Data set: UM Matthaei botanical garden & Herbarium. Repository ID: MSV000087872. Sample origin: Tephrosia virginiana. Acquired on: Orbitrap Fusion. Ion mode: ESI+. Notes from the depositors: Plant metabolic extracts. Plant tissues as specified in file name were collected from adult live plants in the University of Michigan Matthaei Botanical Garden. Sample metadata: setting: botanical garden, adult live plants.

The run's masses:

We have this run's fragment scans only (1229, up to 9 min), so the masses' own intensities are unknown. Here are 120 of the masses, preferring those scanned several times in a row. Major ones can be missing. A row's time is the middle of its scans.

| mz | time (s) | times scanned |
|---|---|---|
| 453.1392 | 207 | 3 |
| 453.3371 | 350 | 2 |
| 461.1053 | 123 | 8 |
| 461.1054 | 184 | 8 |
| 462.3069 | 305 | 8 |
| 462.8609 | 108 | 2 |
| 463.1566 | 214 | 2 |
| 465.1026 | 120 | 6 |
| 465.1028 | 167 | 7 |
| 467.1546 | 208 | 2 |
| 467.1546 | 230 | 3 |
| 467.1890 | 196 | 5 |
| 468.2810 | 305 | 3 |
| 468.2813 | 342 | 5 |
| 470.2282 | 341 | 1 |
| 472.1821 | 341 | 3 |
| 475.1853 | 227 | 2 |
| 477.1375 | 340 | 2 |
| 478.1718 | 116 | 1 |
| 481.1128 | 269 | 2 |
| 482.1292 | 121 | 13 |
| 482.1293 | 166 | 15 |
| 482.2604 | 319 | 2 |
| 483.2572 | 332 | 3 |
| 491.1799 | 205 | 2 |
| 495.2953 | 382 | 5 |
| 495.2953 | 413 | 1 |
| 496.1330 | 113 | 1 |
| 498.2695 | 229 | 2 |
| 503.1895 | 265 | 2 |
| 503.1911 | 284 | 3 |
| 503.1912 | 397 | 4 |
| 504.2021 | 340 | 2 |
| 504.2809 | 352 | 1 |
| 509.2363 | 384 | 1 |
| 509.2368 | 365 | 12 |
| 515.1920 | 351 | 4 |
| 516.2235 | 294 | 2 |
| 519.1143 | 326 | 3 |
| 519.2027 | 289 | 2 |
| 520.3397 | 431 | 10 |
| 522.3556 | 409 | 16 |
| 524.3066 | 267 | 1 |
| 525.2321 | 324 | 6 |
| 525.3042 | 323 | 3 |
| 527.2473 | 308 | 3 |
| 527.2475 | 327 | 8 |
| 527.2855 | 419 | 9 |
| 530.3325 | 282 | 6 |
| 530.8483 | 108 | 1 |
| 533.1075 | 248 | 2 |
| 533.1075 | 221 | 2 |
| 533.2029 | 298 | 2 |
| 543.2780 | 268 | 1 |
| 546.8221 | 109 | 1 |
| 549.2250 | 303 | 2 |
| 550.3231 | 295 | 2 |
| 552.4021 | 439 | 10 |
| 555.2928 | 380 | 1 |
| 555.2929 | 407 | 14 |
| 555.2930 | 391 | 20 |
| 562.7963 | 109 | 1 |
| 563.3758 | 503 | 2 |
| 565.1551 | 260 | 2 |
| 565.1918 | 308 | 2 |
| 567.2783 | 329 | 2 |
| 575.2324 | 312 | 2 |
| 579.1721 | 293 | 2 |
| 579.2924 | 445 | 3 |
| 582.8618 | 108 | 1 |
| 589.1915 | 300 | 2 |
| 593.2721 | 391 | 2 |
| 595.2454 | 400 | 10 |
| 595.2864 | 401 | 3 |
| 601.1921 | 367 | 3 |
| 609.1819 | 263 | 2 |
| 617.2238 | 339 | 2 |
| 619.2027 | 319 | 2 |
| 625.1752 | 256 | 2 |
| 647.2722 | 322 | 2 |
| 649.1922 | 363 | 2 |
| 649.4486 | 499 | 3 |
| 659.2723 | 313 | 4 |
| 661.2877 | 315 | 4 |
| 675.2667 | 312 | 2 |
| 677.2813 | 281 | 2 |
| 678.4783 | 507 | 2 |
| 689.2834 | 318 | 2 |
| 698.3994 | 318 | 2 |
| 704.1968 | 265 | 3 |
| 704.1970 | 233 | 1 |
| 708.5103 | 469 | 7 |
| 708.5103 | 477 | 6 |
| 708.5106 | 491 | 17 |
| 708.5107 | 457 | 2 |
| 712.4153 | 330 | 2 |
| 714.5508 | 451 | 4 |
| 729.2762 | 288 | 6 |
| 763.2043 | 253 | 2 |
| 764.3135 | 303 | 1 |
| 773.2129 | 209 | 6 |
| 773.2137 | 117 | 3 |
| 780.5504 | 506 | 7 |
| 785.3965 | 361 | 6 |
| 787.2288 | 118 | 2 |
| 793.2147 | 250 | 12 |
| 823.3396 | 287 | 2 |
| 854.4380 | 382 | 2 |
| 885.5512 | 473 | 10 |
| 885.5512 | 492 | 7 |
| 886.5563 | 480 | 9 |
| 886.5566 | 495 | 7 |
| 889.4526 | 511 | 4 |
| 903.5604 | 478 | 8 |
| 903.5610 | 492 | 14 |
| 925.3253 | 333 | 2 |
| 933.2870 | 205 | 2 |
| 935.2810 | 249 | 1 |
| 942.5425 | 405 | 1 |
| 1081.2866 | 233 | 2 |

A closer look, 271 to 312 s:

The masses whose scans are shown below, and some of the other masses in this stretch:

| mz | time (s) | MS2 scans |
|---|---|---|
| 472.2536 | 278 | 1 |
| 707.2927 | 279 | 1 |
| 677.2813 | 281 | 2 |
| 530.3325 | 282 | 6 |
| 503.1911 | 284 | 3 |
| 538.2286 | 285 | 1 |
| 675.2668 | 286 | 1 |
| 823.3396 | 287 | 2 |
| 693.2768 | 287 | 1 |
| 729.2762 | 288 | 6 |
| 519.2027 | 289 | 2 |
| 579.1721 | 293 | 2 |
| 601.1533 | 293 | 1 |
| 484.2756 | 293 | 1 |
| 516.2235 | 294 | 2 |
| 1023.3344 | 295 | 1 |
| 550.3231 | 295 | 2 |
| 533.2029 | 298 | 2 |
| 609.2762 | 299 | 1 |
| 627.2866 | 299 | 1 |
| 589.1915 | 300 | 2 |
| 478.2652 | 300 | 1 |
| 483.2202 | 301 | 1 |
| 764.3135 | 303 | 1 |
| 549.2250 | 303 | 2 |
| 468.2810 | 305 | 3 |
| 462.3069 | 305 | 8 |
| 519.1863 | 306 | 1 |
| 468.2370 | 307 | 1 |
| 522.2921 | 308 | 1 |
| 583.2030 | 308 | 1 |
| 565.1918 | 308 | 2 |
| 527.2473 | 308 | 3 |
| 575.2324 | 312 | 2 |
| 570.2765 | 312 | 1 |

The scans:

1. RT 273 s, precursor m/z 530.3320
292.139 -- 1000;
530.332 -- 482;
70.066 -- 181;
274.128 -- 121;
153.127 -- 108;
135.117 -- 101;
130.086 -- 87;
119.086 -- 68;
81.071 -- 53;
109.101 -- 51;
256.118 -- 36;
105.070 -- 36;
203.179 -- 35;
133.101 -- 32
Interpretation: C27H48NO9+; most likely C27H47NO9 as [M+H]+. No structure assigned. Likely class: Fatty Acyls. A better scan would help confirm this.

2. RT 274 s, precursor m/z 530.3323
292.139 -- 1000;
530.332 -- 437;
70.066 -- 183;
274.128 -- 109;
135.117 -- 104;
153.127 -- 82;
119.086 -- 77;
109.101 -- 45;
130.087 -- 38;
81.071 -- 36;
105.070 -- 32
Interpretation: C27H48NO9+; most likely C27H47NO9 as [M+H]+. No structure assigned. Likely class: Fatty Acyls. A better scan would help confirm this.

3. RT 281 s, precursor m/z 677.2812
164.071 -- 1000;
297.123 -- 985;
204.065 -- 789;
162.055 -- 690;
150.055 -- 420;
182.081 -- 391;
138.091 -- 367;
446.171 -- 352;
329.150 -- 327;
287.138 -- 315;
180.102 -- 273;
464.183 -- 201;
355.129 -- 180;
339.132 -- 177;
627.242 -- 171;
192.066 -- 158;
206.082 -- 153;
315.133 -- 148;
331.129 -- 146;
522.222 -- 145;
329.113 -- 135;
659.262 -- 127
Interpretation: Fragments: 297.123 C17H17N2O3+, 204.065 C11H10NO3+, 164.071 C9H10NO2+. C35H41N4O10+; most likely C35H40N4O10 as [M+H]+. No structure assigned. Likely class: Tetrapyrroles and derivatives.

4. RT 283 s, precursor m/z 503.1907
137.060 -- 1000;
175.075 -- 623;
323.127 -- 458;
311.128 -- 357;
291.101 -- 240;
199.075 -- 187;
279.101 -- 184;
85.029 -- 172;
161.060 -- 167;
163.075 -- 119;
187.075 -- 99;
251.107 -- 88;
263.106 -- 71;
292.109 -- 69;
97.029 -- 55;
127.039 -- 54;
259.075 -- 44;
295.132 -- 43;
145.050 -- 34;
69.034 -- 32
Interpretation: Assigned ions: 323.127 C20H19O4+, 175.075 C11H11O2+, 137.060 C8H9O2+. Ion formula C26H31O10+; adduct and structure open.

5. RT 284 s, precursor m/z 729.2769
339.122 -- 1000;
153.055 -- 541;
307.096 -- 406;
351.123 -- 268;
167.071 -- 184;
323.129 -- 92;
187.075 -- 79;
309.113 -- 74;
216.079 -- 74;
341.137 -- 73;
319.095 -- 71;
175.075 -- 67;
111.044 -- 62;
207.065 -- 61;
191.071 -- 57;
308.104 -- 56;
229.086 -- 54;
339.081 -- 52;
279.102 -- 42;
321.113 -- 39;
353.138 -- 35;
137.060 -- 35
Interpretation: Fragments: 339.122 C20H19O5+, 153.055 C8H9O3+. Ion formula C37H45O15+; adduct and structure open.

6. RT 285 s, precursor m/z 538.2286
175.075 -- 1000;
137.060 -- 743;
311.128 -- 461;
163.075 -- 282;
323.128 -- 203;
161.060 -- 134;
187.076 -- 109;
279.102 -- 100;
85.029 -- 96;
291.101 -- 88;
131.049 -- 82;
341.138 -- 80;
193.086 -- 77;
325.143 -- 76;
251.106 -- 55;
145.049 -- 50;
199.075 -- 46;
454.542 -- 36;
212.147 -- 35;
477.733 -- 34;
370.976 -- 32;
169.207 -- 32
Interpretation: Assigned ions: 175.075 C11H11O2+, 137.060 C8H9O2+. Tentatively COc1cc(C2Oc3c(OC)cc(C=CCO)cc3C2COC2OC(CO)C(O)C(O)C2O)ccc1O or a related isomer (C26H32O11, [M+NH4]+). Likely class: 2-arylbenzofuran flavonoids.

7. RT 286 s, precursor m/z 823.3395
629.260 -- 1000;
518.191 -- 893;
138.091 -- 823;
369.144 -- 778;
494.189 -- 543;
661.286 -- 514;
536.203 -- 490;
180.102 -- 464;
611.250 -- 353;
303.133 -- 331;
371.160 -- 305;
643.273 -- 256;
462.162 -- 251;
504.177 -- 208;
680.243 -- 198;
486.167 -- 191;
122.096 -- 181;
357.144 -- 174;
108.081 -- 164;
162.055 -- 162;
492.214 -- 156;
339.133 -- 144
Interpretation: Fragments: 369.144 C20H21N2O5+, 138.091 C8H12NO+. C41H51N4O14+; most likely C41H50N4O14 as [M+H]+. No structure assigned. Likely class: Tetrapyrroles and derivatives.

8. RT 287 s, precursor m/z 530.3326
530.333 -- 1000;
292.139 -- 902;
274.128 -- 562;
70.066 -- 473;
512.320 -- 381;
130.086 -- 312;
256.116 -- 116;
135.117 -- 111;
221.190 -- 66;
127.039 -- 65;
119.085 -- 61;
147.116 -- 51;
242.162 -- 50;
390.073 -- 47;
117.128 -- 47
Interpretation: Peaks explained: 292.139 C12H22NO7+, 274.128 C12H20NO6+, 221.190 C15H25O+, 135.117 C10H15+, 130.086 C6H12NO2+, 70.066 C4H8N+. Tentative composition C27H48NO9+.

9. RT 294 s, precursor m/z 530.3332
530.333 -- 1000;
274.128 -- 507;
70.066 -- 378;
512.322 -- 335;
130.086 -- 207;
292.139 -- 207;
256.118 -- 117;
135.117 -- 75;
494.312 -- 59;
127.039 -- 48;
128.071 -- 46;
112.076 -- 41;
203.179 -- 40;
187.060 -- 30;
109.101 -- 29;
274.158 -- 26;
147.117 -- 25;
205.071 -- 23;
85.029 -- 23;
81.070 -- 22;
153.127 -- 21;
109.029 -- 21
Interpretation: Neutral losses: 2 H2O to 494.312. Fragments: 274.128 C12H20NO6+, 70.066 C4H8N+. Tentative composition C27H48NO9+.

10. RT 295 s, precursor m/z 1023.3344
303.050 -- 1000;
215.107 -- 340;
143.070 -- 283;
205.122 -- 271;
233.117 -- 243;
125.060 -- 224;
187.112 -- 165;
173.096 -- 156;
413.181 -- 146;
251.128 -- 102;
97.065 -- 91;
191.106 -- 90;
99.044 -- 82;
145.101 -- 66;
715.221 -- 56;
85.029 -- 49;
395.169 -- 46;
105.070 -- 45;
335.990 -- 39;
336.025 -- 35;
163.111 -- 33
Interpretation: By mass alone: 145.101 C11H13+, 99.044 C5H7O2+. Formula: undetermined. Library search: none.

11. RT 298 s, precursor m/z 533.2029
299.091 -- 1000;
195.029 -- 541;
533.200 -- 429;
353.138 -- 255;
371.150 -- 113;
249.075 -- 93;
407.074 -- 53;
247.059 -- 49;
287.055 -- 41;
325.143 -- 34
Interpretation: Neutral losses: C6H10O5 to 371.150. Tentative composition C27H33O11+. A better scan would help confirm this.

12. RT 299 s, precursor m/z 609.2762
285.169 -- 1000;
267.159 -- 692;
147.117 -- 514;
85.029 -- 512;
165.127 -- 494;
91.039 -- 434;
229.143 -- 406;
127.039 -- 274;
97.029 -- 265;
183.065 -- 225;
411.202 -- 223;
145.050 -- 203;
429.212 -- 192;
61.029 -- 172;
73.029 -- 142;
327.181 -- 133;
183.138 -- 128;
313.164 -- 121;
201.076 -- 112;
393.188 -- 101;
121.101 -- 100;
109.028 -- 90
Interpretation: Assigned ions: 285.169 C15H25O5+, 267.159 C15H23O4+, 147.117 C11H15+, 85.029 C4H5O2+. Ion formula C27H45O15+; adduct and structure open.

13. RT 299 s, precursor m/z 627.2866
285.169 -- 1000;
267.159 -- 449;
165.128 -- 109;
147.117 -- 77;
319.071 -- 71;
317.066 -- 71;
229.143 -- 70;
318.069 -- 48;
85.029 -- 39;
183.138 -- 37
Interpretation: Fragment formulas: 285.169 C15H25O5+, 267.159 C15H23O4+. Ion formula C27H47O16+; adduct and structure open.

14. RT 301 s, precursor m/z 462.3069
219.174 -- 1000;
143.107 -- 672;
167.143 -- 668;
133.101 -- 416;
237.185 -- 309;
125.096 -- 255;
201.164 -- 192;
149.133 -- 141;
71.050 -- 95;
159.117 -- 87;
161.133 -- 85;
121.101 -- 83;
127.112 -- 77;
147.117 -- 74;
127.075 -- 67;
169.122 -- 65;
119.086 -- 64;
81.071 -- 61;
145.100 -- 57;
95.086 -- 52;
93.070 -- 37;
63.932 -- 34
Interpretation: C23H44NO8+; most likely C23H40O8 as [M+NH4]+. No structure assigned.

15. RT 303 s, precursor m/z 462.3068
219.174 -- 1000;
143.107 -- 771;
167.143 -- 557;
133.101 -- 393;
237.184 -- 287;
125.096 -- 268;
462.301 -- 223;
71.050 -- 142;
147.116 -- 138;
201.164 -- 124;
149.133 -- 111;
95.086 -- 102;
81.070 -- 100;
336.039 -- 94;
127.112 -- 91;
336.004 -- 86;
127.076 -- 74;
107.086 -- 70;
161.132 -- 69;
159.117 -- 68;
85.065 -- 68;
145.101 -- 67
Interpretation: Fragment formulas: 219.174 C15H23O+, 167.143 C11H19O+, 143.107 C8H15O2+, 133.101 C10H13+. C23H44NO8+; most likely C23H40O8 as [M+NH4]+. No structure assigned.

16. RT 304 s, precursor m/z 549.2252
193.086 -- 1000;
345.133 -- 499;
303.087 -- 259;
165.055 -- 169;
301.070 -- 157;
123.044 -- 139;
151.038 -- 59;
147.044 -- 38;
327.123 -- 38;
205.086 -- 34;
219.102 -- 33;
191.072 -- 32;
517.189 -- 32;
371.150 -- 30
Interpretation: Tentative composition C30H33N2O8+. Another ion of the same compound would help confirm this.

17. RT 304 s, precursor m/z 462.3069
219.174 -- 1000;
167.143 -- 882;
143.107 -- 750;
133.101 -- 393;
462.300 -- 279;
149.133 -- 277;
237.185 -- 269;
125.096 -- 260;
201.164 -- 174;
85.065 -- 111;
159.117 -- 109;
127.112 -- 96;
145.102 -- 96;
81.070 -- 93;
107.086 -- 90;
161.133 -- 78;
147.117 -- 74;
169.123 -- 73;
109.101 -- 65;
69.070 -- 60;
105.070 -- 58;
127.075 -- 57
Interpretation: C23H44NO8+; most likely C23H40O8 as [M+NH4]+. No structure assigned.

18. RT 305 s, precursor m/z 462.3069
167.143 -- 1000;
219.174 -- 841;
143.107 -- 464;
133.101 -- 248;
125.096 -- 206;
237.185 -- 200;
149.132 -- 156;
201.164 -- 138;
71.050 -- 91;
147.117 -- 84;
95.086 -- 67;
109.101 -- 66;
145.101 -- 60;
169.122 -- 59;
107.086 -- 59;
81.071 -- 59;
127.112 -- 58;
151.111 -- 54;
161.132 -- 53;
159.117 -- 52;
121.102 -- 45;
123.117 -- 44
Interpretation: C23H44NO8+; most likely C23H40O8 as [M+NH4]+. No structure assigned.

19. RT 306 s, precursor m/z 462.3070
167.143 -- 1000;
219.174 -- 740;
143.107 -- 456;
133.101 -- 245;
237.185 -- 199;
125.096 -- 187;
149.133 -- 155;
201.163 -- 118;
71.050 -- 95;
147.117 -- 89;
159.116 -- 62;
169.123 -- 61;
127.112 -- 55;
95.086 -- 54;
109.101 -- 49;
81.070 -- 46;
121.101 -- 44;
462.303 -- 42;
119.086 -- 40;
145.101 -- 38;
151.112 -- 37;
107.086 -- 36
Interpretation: Fragments: 237.185 C15H25O2+, 219.174 C15H23O+, 167.143 C11H19O+, 143.107 C8H15O2+, 133.101 C10H13+, 125.096 C8H13O+. C23H44NO8+; most likely C23H40O8 as [M+NH4]+. No structure assigned.

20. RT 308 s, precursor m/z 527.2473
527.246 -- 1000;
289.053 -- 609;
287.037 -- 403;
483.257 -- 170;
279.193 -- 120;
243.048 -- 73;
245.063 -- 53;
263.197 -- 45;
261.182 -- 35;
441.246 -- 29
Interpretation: C24H40NaO11+; most likely C24H40O11 as [M+Na]+. No structure assigned.

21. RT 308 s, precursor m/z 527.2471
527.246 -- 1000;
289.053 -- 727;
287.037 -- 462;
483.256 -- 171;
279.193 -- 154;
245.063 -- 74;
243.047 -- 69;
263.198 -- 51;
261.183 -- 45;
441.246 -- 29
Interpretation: Assigned product ions: 289.053 C9H14NaO9+, 287.037 C9H12NaO9+. C24H40NaO11+; most likely C24H40O11 as [M+Na]+. No structure assigned.

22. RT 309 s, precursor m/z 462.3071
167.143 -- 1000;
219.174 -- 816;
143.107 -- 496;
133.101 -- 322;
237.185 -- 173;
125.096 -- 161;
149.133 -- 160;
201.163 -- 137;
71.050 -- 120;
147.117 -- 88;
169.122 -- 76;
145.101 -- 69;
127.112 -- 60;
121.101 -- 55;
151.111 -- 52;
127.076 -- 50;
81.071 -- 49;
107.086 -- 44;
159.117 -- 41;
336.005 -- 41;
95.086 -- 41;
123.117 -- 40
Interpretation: Peaks explained: 219.174 C15H23O+, 167.143 C11H19O+. C23H44NO8+; most likely C23H40O8 as [M+NH4]+. No structure assigned.

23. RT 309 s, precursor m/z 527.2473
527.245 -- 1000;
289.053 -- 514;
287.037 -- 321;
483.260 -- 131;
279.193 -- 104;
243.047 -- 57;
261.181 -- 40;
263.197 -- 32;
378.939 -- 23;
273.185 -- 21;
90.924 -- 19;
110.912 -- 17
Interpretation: Neutral losses: CO2 to 483.260. Assigned product ions: 483.260 C23H40NaO9+, 289.053 C9H14NaO9+, 287.037 C9H12NaO9+, 279.193 C15H28NaO3+, 273.185 C18H25O2+. C24H40NaO11+; most likely C24H40O11 as [M+Na]+. No structure assigned.

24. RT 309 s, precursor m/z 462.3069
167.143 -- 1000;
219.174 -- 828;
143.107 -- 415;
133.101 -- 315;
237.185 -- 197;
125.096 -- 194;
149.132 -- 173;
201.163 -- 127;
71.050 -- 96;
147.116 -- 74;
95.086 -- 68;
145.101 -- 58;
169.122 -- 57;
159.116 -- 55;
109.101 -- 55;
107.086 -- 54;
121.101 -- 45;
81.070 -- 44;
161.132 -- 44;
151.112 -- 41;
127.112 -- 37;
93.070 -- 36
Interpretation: Peaks explained: 219.174 C15H23O+, 167.143 C11H19O+, 143.107 C8H15O2+. C23H44NO8+; most likely C23H40O8 as [M+NH4]+. No structure assigned.

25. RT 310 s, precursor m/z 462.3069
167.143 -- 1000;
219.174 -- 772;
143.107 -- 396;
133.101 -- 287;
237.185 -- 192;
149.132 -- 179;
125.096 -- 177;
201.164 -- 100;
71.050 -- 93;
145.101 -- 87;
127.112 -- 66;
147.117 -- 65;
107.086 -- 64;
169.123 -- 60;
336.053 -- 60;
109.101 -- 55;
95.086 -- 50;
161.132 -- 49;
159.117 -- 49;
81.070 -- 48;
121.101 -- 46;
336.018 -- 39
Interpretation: Fragment formulas: 219.174 C15H23O+, 167.143 C11H19O+, 143.107 C8H15O2+, 133.101 C10H13+. C23H44NO8+; most likely C23H40O8 as [M+NH4]+. No structure assigned.

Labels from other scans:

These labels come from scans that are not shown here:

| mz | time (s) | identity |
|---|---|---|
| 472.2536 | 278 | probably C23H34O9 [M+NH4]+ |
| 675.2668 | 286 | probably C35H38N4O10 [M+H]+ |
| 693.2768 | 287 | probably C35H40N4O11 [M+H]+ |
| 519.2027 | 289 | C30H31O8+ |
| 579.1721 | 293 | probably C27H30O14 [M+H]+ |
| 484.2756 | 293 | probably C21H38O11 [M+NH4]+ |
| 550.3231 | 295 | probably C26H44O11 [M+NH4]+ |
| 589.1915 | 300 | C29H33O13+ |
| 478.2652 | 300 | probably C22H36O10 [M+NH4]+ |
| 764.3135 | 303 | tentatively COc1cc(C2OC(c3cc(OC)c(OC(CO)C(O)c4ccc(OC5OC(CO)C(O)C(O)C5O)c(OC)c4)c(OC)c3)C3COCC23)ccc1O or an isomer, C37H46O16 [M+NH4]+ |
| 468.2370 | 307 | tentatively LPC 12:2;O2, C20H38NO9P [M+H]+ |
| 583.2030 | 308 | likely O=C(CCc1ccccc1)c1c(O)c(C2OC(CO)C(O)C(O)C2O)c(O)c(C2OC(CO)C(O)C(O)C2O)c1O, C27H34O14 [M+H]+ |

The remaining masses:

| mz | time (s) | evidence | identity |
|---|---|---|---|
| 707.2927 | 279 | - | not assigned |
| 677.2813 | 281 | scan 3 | probably C35H40N4O10 [M+H]+ |
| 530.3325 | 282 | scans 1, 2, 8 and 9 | probably C27H47NO9 [M+H]+ |
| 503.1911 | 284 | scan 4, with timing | probably [M+H-H2O]+ of the molecule that gives 538.2286 (C26H32O11) |
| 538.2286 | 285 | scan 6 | tentatively COc1cc(C2Oc3c(OC)cc(C=CCO)cc3C2COC2OC(CO)C(O)C(O)C2O)ccc1O or an isomer, C26H32O11 [M+NH4]+ |
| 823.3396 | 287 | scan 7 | probably C41H50N4O14 [M+H]+ |
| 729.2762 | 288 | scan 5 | C37H45O15+ |
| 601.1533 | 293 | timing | probably [M+Na]+ of the molecule that gives 579.1721 (C27H30O14) |
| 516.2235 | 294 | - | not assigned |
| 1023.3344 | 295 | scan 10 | not assigned |
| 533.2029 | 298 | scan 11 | tentatively C27H33O11+ |
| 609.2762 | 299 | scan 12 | C27H45O15+ |
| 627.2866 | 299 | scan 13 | C27H47O16+ |
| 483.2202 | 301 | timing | probably [M+Na]+ of the molecule that gives 478.2652 (C22H36O10) |
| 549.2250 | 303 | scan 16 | tentatively C30H33N2O8+ |
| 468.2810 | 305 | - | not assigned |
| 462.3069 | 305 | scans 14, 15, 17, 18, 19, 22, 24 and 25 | probably C23H40O8 [M+NH4]+ |
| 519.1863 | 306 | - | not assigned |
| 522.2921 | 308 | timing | probably [M+NH4]+ of the molecule that gives 527.2473 (C24H40O11) |
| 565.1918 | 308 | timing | probably [M+H-H2O]+ of the molecule that gives 583.2030 (C27H34O14) |
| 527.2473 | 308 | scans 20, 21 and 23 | probably C24H40O11 [M+Na]+ |
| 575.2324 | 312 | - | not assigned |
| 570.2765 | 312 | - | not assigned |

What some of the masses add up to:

- At 285 s, 2 masses probably come from one molecule, tentatively COc1cc(C2Oc3c(OC)cc(C=CCO)cc3C2COC2OC(CO)C(O)C(O)C2O)ccc1O or an isomer (C26H32O11): 538.2286 [M+NH4]+ and 503.1911 [M+H-H2O]+.
- At 293 s, 2 masses probably come from one molecule, C27H30O14: 579.1721 [M+H]+ and 601.1533 [M+Na]+.
- At 300 s, 2 masses probably come from one molecule, C22H36O10: 478.2652 [M+NH4]+ and 483.2202 [M+Na]+.
- At 308 s, 2 masses probably come from one molecule, likely O=C(CCc1ccccc1)c1c(O)c(C2OC(CO)C(O)C(O)C2O)c(O)c(C2OC(CO)C(O)C(O)C2O)c1O (C27H34O14): 583.2030 [M+H]+ and 565.1918 [M+H-H2O]+.
- At 308 s, 2 masses probably come from one molecule, C24H40O11: 527.2473 [M+Na]+ and 522.2921 [M+NH4]+.